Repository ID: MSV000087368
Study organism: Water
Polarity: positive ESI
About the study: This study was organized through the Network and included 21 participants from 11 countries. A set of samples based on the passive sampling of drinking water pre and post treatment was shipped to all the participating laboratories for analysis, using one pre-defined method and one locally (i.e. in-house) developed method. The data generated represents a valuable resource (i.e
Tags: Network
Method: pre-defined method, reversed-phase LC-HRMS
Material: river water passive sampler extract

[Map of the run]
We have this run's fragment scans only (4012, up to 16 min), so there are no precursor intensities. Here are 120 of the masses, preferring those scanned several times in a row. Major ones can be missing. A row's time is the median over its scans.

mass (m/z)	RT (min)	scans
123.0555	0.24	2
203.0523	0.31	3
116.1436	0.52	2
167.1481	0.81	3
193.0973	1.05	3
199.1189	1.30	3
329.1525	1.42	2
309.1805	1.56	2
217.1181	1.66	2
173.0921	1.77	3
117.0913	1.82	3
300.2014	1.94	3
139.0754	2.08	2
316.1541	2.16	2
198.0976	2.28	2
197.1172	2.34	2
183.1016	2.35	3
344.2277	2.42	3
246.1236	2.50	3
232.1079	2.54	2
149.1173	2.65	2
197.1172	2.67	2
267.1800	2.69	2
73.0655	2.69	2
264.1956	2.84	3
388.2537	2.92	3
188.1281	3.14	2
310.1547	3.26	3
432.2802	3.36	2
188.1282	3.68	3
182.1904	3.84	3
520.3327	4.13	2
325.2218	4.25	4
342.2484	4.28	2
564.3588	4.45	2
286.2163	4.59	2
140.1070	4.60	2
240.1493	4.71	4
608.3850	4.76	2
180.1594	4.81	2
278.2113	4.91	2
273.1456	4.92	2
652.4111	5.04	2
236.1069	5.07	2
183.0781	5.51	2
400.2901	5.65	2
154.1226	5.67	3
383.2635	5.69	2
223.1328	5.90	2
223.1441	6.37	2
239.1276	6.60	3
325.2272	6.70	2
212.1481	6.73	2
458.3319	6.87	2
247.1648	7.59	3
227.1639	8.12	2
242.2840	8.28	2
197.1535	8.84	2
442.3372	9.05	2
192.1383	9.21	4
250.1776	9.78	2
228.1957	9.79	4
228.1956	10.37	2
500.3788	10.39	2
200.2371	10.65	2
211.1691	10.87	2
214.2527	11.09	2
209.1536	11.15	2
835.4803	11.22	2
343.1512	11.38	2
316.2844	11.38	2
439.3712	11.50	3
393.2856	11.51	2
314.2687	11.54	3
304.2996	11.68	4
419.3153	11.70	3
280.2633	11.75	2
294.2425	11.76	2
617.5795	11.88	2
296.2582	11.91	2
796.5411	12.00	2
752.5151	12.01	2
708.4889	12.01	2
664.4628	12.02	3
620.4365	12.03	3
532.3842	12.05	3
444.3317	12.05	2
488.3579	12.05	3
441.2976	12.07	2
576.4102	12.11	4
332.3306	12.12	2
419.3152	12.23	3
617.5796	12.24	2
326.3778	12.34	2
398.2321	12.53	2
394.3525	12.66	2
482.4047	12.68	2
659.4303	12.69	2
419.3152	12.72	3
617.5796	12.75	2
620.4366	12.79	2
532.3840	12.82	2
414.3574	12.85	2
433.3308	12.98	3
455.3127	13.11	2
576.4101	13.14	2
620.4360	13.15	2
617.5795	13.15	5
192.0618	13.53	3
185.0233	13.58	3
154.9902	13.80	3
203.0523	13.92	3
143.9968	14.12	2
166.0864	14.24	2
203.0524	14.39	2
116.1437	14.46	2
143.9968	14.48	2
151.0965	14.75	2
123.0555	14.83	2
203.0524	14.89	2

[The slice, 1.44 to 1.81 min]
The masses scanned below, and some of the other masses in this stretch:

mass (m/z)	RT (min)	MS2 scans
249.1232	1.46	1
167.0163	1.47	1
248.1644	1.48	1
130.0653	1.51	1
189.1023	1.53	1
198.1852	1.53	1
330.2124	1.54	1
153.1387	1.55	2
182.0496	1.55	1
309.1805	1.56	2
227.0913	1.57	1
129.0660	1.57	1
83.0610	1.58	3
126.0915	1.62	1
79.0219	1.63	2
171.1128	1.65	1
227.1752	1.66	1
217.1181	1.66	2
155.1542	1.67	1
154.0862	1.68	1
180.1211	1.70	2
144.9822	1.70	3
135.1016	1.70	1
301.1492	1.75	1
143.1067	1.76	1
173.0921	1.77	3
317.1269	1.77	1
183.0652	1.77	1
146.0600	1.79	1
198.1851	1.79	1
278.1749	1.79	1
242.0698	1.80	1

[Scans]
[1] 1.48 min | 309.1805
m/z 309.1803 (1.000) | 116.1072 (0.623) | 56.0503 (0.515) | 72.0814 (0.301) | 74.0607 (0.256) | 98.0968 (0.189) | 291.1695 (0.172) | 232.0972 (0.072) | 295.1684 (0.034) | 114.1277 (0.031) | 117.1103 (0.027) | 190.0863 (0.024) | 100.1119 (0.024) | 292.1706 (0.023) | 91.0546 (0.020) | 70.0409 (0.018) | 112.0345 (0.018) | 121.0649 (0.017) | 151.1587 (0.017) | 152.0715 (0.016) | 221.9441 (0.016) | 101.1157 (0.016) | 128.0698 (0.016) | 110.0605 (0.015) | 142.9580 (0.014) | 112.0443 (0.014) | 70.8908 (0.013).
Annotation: Diacetolol, C16H24N2O4, [M+H]+, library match (level 2). SMILES CC(=O)Nc1ccc(OCC(O)CNC(C)C)c(C(C)=O)c1.
Fragment ions: 56.0503 C3H6N+ | 72.0814 C4H10N+ from *CNC(C)C | 74.0607 C3H8NO+ | 98.0968 C6H12N+ | 110.0605 C6H8NO+ | 116.1072 C6H14NO+ from *CC(O)CNC(C)C | 152.0715 C8H10NO2+ | 190.0863 C11H12NO2+ | 232.0972 C13H14NO3+ | 309.1803 precursor

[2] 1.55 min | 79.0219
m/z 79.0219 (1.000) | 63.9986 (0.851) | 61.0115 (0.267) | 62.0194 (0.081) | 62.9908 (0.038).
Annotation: Best ion formula, uncertain: C2H7OS+.
Possible structures for C2H6OS [M+H]+ (probability): Dimethyl sulfoxide, C[S+](C)[O-], p=0.31 | 2-Mercaptoethanol, OCCS, p=0.04 | none of these, p=0.65
Fragment ions: 61.0115 C2H5S+ (H2O lost) | 62.9908 CH3OS+ (CH4 lost) | 79.0219 precursor

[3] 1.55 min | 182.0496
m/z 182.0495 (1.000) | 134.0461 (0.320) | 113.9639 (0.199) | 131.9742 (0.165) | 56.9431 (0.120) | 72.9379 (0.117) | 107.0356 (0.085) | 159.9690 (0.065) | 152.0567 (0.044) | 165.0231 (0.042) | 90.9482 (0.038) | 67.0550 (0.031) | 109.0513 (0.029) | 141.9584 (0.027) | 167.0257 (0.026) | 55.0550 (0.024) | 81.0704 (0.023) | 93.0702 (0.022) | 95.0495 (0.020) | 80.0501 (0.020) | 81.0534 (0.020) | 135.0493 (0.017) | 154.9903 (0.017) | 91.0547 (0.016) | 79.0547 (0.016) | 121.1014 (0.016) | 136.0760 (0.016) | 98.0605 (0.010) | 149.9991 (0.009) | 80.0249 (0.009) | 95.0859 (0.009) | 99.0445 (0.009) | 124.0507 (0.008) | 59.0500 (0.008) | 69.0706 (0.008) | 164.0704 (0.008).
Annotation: [M+H]+ of C6H7N5S; a weak lead is 6-Methylthioguanine, CSc1nc(N)nc2[nH]cnc12 or something close to it.

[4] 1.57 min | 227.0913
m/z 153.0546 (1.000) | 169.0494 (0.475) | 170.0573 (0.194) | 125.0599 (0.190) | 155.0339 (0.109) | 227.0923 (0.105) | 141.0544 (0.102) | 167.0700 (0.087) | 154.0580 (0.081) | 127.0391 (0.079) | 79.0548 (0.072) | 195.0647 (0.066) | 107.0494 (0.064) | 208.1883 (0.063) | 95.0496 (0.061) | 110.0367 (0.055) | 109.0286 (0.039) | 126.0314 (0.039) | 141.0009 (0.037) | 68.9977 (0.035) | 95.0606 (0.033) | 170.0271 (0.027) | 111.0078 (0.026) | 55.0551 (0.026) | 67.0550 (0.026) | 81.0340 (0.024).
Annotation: Likely formula C11H14O5 ([M+H]+, ion C11H15O5+).
Possible structures for C11H14O5 [M+H]+ (probability): 2,6-dimethoxy-1-acetonylquinol, COC1=CC(=O)C=C(OC)C1(O)CC(C)=O, p=0.43 | none of these, p=0.57
Fragment ions: 79.0548 C6H7+ | 95.0496 C6H7O+ | 107.0494 C7H7O+ | 125.0599 C7H9O2+ | 127.0391 C6H7O3+ | 141.0544 C7H9O3+ (C4H6O2 lost) | 153.0546 C8H9O3+ (C3H6O2 lost) | 155.0339 C7H7O4+ (C4H8O lost) | 167.0700 C9H11O3+ (C2H4O2 lost) | 169.0494 C8H9O4+ (C3H6O lost) | 170.0573 C8H10O4+• | 195.0647 C10H11O4+ (CH4O lost) | 227.0923 precursor

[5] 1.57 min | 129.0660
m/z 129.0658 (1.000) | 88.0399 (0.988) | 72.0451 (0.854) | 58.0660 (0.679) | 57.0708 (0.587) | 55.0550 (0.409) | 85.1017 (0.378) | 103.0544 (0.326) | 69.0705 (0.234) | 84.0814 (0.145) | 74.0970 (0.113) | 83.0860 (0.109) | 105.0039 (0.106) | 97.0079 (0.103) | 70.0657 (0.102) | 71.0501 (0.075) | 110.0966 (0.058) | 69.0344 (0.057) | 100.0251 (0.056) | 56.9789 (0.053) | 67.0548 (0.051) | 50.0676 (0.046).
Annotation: Best ion formula, uncertain: C5H9N2O2+.
Fragment ions: 55.0550 C4H7+ (CH2N2O2 lost) | 57.0708 C4H9+ (CN2O2 lost) | 58.0660 C3H8N+ (C2HNO2 lost) | 69.0344 C4H5O+ (CH4N2O lost) | 70.0657 C4H8N+ (CHNO2 lost) | 71.0501 C4H7O+ (CH2N2O lost) | 72.0451 C3H6NO+ (C2H3NO lost) | 88.0399 C3H6NO2+ (C2H3N lost) | 129.0658 precursor

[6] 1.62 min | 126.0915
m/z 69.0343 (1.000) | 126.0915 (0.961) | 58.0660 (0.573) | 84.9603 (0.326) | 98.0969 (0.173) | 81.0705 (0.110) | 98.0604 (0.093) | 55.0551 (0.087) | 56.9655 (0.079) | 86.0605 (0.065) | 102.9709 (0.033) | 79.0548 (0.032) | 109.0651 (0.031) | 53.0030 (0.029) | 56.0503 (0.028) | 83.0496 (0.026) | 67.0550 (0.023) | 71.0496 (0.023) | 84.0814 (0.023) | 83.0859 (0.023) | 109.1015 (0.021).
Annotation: Ion formula C7H12NO+; adduct and structure open.
Fragment ions: 55.0551 C4H7+ (C3H5NO lost) | 58.0660 C3H8N+ (C4H4O lost) | 69.0343 C4H5O+ (C3H7N lost) | 81.0705 C6H9+ (CH3NO lost) | 86.0605 C4H8NO+ (C3H4 lost) | 98.0604 C5H8NO+ (C2H4 lost) | 98.0969 C6H12N+ (CO lost) | 126.0915 precursor

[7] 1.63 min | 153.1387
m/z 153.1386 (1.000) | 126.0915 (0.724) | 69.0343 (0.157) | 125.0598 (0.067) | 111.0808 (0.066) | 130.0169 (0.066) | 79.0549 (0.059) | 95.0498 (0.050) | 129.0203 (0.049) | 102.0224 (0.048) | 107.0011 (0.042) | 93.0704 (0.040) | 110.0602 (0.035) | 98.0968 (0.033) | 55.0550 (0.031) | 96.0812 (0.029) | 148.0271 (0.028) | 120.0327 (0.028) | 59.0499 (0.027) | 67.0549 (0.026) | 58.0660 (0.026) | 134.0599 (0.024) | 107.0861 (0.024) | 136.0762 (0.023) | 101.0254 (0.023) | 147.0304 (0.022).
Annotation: Best ion formula, uncertain: C9H17N2+. This spectrum alone may not be enough to confirm it.

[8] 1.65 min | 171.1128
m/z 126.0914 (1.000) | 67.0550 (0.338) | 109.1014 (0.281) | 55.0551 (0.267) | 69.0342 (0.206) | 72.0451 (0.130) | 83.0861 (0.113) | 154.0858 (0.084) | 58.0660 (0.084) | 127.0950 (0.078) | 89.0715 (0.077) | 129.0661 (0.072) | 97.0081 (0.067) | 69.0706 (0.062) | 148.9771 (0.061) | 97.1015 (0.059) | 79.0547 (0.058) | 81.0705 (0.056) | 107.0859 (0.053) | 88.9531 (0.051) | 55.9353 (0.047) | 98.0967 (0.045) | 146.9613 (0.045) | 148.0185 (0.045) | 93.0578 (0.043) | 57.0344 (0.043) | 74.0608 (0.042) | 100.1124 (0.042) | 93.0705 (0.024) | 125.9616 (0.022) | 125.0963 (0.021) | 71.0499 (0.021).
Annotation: Likely formula C8H14N2O2 ([M+H]+, ion C8H15N2O2+).
Fragment ions: 55.0551 C4H7+ | 57.0344 C3H5O+ | 58.0660 C3H8N+ | 67.0550 C5H7+ | 69.0342 C4H5O+ | 69.0706 C5H9+ | 72.0451 C3H6NO+ (C5H9NO lost) | 74.0608 C3H8NO+ (C5H7NO lost) | 79.0547 C6H7+ (C2H8N2O2 lost) | 81.0705 C6H9+ (C2H6N2O2 lost) | 83.0861 C6H11+ (C2H4N2O2 lost) | 89.0715 C3H9N2O+ (C5H6O lost) | 97.1015 C7H13+ (CH2N2O2 lost) | 98.0967 C6H12N+ (C2H3NO2 lost) | 100.1124 C6H14N+ (C2HNO2 lost) | 126.0914 C7H12NO+ (CH3NO lost) | 129.0661 C5H9N2O2+ (C3H6 lost) | 154.0858 C8H12NO2+ (NH3 lost)

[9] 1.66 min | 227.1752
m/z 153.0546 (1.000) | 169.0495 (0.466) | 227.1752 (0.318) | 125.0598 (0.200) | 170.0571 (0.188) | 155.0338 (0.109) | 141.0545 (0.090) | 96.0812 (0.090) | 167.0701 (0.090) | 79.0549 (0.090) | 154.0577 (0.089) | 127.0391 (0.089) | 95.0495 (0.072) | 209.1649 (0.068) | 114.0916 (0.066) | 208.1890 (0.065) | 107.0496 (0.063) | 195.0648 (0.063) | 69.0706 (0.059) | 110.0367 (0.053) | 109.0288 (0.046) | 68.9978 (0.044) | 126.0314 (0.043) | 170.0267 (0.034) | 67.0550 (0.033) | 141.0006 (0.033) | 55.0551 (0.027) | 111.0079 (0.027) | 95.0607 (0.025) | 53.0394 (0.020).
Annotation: Ion formula C12H23N2O2+; adduct and structure open. Another ion of the same compound would help confirm this. Some main peaks are unassigned, so the spectrum may be mixed.

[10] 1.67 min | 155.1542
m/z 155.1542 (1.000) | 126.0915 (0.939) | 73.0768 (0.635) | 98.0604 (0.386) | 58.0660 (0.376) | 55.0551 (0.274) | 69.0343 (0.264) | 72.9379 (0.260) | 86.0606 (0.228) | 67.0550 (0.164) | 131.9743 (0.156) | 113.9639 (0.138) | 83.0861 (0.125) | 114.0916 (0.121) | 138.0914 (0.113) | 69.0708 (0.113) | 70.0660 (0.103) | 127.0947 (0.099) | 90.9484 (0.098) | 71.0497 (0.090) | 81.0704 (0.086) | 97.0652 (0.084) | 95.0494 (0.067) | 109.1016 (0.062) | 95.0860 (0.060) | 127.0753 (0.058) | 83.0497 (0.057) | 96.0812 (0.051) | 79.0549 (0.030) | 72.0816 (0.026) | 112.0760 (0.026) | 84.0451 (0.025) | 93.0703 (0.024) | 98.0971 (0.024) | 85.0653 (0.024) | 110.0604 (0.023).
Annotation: Ion formula C9H19N2+; adduct and structure open. Another ion of the same compound would help confirm this.

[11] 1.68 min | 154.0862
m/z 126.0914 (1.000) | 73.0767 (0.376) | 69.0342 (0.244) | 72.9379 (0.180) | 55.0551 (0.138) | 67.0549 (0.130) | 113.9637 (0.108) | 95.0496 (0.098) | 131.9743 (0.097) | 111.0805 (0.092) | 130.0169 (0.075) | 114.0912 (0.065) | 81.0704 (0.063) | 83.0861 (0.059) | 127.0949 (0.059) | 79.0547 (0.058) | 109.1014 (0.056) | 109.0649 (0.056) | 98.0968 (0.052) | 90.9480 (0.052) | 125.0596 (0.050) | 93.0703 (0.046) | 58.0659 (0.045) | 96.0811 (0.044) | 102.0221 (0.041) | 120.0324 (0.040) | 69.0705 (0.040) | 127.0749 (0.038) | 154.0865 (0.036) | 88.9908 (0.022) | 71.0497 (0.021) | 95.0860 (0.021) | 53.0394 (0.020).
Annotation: Comes out with scan 8, and together they fit one molecule, C8H14N2O2, as [M+H]+ there and [M+H-NH3]+ here. So this ion is probably C8H12NO2+.
Fragment ions: 55.0551 C4H7+ (C4H5NO2 lost) | 58.0659 C3H8N+ (C5H4O2 lost) | 67.0549 C5H7+ (C3H5NO2 lost) | 69.0342 C4H5O+ (C4H7NO lost) | 79.0547 C6H7+ (C2H5NO2 lost) | 81.0704 C6H9+ (C2H3NO2 lost) | 83.0861 C6H11+ (C2HNO2 lost) | 93.0703 C7H9+ (CH3NO2 lost) | 95.0496 C6H7O+ (C2H5NO lost) | 96.0811 C6H10N+ (C2H2O2 lost) | 98.0968 C6H12N+ (C2O2 lost) | 109.0649 C7H9O+ (CH3NO lost) | 111.0805 C7H11O+ (HNCO lost) | 125.0596 C7H9O2+ (CH3N lost) | 126.0914 C7H12NO+ (CO lost) | 154.0865 precursor

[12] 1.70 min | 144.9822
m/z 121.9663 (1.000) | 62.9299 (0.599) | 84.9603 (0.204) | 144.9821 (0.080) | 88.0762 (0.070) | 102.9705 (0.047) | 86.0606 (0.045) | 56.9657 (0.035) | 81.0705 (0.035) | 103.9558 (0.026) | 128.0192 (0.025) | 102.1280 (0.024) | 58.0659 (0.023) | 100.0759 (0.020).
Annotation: Probably not a sample metabolite as such: iron adduct ion, FeC3H7NO2+.

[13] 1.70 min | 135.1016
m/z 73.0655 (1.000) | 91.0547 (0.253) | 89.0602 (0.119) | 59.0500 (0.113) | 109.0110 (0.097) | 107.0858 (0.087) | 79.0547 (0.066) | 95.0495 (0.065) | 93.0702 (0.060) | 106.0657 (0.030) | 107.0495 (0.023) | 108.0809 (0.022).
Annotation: Best ion formula, uncertain: C6H15O3+. Another ion of the same compound would help confirm this.
Fragment ions: 59.0500 C3H7O+ (C3H8O2 lost) | 73.0655 C4H9O+ (C2H6O2 lost) | 89.0602 C4H9O2+ (C2H6O lost)

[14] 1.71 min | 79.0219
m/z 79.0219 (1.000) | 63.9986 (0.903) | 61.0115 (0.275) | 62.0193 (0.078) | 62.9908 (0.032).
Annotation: Best ion formula, uncertain: C2H7OS+.
Possible structures for C2H6OS [M+H]+ (probability): Dimethyl sulfoxide, C[S+](C)[O-], p=0.31 | 2-Mercaptoethanol, OCCS, p=0.04 | none of these, p=0.65
Fragment ions: 61.0115 C2H5S+ (H2O lost) | 79.0219 precursor

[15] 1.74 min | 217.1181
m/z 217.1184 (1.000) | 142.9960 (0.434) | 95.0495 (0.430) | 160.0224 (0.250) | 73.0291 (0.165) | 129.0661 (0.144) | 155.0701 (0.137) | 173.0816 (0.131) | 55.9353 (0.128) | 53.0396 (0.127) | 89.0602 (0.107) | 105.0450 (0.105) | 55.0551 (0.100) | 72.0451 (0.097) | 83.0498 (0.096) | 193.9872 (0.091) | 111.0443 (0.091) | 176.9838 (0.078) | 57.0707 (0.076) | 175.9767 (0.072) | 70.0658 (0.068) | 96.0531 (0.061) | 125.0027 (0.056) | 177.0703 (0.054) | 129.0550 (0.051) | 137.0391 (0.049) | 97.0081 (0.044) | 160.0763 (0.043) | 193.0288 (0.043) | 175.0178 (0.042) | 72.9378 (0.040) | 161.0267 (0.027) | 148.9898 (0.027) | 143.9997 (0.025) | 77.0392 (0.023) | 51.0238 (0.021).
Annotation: Best ion formula, uncertain: C9H17N2O4+. This spectrum alone may not be enough to confirm it.
Possible structures for C9H16N2O4 [M+H]+ (probability): prolylthreonine, CC(O)C(NC(=O)C1CCCN1)C(=O)O, p=0.39 | none of these, p=0.61
Fragment ions: 51.0238 C4H3+ | 53.0396 C4H5+ | 55.0551 C4H7+ | 57.0707 C4H9+ | 70.0658 C4H8N+ | 72.0451 C3H6NO+ | 73.0291 C3H5O2+ | 77.0392 C6H5+ | 83.0498 C5H7O+ | 89.0602 C4H9O2+ | 95.0495 C6H7O+ | 105.0450 C6H5N2+ | 111.0443 C6H7O2+ | 129.0550 C6H9O3+ (C3H8N2O lost) | 129.0661 C5H9N2O2+ (C4H8O2 lost) | 155.0701 C8H11O3+ (CH6N2O lost) | 173.0816 C8H13O4+ (CH4N2 lost) | 217.1184 precursor

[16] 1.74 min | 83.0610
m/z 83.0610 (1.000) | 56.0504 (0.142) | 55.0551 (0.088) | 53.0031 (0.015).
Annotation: Likely formula C4H6N2 ([M+H]+, ion C4H7N2+).
Possible structures for C4H6N2 [M+H]+ (probability): Fomepizole, Cc1cn[nH]c1, p=0.19 | 4-methylimidazole, Cc1cnc[nH]1, p=0.06 | 1-Methylimidazole, Cn1ccnc1, p=0.05 | 2-Methylimidazole, Cc1ncc[nH]1, p=0.04 | none of these, p=0.66
Fragment ions: 56.0504 C3H6N+ (HCN lost) | 83.0610 precursor

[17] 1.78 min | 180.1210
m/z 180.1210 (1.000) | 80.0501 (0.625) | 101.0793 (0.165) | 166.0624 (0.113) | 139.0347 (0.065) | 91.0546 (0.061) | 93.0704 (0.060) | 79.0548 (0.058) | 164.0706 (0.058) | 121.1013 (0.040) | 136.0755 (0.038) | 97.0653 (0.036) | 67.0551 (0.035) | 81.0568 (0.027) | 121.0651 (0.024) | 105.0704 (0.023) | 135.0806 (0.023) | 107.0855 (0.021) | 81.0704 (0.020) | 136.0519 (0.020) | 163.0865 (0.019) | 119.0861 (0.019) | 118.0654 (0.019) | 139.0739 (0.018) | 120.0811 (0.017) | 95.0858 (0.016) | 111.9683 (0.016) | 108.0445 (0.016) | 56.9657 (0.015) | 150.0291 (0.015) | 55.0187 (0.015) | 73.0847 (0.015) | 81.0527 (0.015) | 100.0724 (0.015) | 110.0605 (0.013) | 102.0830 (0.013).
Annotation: Formula: undetermined. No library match.

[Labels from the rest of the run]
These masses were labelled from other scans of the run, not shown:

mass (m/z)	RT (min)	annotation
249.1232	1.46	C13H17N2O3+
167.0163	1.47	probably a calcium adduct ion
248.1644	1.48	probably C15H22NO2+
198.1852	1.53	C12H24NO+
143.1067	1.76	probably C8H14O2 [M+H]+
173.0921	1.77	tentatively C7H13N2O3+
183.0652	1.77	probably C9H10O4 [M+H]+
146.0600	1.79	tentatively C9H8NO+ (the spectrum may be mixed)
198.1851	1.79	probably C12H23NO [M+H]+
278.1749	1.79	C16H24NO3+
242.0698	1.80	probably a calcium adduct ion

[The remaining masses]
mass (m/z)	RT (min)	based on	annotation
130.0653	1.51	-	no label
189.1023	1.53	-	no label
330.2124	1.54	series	likely an ethoxylated polymer, in a series 44.026 Da apart in neutral mass
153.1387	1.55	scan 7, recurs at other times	tentatively C9H17N2+ (perhaps background, or a peak's tail)
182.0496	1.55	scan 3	tentatively 6-Methylthioguanine or an isomer, C6H7N5S [M+H]+
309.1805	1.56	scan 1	putatively Diacetolol, C16H24N2O4 [M+H]+
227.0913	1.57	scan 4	probably C11H14O5 [M+H]+
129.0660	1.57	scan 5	tentatively C5H9N2O2+
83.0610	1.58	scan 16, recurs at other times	probably C4H6N2 [M+H]+ (perhaps background, or a peak's tail)
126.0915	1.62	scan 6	C7H12NO+
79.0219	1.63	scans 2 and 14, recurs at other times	tentatively C2H7OS+ (perhaps background, or a peak's tail)
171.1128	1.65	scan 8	probably C8H14N2O2 [M+H]+
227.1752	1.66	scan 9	probably C12H23N2O2+ (the spectrum may be mixed)
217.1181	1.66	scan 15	tentatively C9H17N2O4+
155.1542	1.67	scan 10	probably C9H19N2+
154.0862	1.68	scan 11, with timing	probably [M+H-NH3]+ of the molecule that gives 171.1128 (C8H14N2O2)
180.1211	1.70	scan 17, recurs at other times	no label (perhaps background, or a peak's tail)
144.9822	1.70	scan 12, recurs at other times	probably an iron adduct ion (perhaps background, or a peak's tail)
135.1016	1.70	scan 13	tentatively C6H15O3+
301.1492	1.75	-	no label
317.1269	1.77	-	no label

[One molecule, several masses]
- At 1.65 min, 2 masses probably come from one molecule, C8H14N2O2: 171.1128 [M+H]+ and 154.0862 [M+H-NH3]+.